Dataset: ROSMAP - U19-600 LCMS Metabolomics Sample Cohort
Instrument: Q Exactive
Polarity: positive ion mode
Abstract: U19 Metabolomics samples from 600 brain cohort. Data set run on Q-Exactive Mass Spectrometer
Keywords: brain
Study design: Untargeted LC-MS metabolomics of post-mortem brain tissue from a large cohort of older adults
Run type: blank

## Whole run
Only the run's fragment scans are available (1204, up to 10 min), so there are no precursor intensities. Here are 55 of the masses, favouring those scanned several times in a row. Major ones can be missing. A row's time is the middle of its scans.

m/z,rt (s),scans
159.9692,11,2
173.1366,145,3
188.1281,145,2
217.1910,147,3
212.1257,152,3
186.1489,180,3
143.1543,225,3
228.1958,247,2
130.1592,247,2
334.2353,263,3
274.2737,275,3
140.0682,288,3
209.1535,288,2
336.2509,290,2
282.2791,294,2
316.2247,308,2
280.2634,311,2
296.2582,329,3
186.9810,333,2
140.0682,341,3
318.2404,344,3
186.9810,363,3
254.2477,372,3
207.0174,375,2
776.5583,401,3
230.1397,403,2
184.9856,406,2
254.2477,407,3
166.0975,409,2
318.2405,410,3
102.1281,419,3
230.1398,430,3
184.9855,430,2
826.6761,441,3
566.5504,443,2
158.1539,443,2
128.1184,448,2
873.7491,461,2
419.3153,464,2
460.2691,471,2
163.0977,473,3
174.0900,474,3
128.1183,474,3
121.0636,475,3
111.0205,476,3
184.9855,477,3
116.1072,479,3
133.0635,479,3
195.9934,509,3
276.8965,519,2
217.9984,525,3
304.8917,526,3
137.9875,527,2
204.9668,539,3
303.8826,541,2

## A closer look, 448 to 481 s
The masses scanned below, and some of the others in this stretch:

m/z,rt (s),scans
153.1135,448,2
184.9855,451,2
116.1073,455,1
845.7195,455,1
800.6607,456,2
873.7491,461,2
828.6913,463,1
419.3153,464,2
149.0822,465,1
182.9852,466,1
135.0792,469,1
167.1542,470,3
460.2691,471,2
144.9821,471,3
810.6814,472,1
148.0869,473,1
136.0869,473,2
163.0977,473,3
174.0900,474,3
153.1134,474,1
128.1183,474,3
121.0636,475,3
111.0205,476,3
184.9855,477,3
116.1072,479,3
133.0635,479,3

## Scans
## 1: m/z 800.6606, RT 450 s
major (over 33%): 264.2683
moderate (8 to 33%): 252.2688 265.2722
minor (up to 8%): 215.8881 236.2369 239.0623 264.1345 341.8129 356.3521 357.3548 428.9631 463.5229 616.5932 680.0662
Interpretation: Ion formula probably C46H90NO9+.

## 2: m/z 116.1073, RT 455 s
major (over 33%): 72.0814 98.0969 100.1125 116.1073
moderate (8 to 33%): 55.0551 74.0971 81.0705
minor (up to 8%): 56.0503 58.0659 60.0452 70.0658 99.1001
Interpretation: Composition C6H14NO+; not identified further.
Fragment ions:
  55.0551 = C4H7+ loss of C2H7NO
  56.0503 = C3H6N+ loss of C3H8O
  58.0659 = C3H8N+ loss of C3H6O
  60.0452 = C2H6NO+ loss of C4H8
  70.0658 = C4H8N+ loss of C2H6O
  72.0814 = C4H10N+ loss of C2H4O
  74.0971 = C4H12N+ loss of C2H2O
  81.0705 = C6H9+ loss of H2O + NH3
  98.0969 = C6H12N+ loss of H2O
  116.1073 = C6H14NO+ precursor

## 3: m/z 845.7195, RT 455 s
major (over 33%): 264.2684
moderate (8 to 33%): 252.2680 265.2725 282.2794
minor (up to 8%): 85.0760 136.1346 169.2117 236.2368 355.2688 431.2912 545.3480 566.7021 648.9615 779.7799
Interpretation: Ion formula probably C48H97N2O9+. Another ion of the same compound would help confirm this.
Fragment ions:
  85.0760 = C4H9N2+
  264.2684 = C18H34N+
  282.2794 = C18H36NO+
  431.2912 = C25H39N2O4+

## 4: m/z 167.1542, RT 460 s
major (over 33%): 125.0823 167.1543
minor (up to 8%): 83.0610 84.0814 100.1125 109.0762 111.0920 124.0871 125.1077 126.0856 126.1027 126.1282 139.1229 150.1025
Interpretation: Ion formula probably C10H19N2+. This scan alone may not settle the call.

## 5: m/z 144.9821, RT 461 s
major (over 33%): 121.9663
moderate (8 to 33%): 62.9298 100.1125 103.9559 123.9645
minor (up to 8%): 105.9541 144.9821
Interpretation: Likely inorganic or metal-containing ion.

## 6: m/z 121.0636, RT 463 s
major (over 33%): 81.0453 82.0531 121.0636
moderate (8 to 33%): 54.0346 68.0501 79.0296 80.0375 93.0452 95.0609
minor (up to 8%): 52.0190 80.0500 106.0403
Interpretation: Formula: undetermined. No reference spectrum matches.

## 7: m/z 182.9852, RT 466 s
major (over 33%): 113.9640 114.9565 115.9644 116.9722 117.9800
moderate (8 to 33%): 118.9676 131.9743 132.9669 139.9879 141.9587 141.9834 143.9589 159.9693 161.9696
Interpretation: Likely inorganic or metal-containing ion.

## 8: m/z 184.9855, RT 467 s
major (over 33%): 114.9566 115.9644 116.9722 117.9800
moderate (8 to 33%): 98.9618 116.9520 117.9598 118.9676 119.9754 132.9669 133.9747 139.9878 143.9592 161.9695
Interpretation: Likely inorganic or metal-containing ion. This scan alone may not settle the call.

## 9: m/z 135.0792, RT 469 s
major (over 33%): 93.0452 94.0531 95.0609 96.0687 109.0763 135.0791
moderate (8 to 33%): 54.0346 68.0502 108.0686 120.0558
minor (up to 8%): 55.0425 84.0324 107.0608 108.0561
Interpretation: Neutral losses: HCN to 108.0686. Formula: undetermined. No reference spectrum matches.

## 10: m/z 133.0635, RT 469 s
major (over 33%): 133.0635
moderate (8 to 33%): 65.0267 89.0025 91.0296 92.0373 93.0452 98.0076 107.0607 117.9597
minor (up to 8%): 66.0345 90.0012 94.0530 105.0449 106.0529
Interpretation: Neutral losses: HCN to 106.0529. Formula: undetermined. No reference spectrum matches.

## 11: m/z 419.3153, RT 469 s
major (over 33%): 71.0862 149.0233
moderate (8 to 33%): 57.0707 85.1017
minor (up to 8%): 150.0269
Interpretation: Ranked ion formulas (unconfirmed): C26H43O4+ 0.86. If right, neutral C26H42O4, [M+H]+. Assuming C26H43O4+: fragments: 149.0233 C8H5O3+, 85.1017 C6H13+, 71.0862 C5H11+, 57.0707 C4H9+. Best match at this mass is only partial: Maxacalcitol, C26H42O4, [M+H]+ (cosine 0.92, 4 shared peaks).

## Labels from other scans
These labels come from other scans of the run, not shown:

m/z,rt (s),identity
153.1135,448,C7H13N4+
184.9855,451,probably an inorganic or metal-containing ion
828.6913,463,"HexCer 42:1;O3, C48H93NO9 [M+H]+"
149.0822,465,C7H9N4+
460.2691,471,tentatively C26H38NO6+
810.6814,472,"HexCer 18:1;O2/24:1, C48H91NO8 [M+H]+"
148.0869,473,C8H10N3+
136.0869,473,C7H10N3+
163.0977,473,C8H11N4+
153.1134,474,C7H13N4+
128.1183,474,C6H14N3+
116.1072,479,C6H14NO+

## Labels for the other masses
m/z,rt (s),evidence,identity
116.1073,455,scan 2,C6H14NO+
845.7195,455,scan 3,tentatively C48H97N2O9+
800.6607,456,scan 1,tentatively C46H90NO9+
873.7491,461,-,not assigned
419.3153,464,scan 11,not assigned
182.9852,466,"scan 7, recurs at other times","probably an inorganic or metal-containing ion (perhaps background, or a peak's tail)"
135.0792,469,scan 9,not assigned
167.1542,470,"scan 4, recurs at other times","tentatively C10H19N2+ (perhaps background, or a peak's tail)"
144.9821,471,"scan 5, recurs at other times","probably an inorganic or metal-containing ion (perhaps background, or a peak's tail)"
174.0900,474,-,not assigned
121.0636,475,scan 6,not assigned
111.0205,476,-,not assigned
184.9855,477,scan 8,probably an inorganic or metal-containing ion
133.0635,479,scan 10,not assigned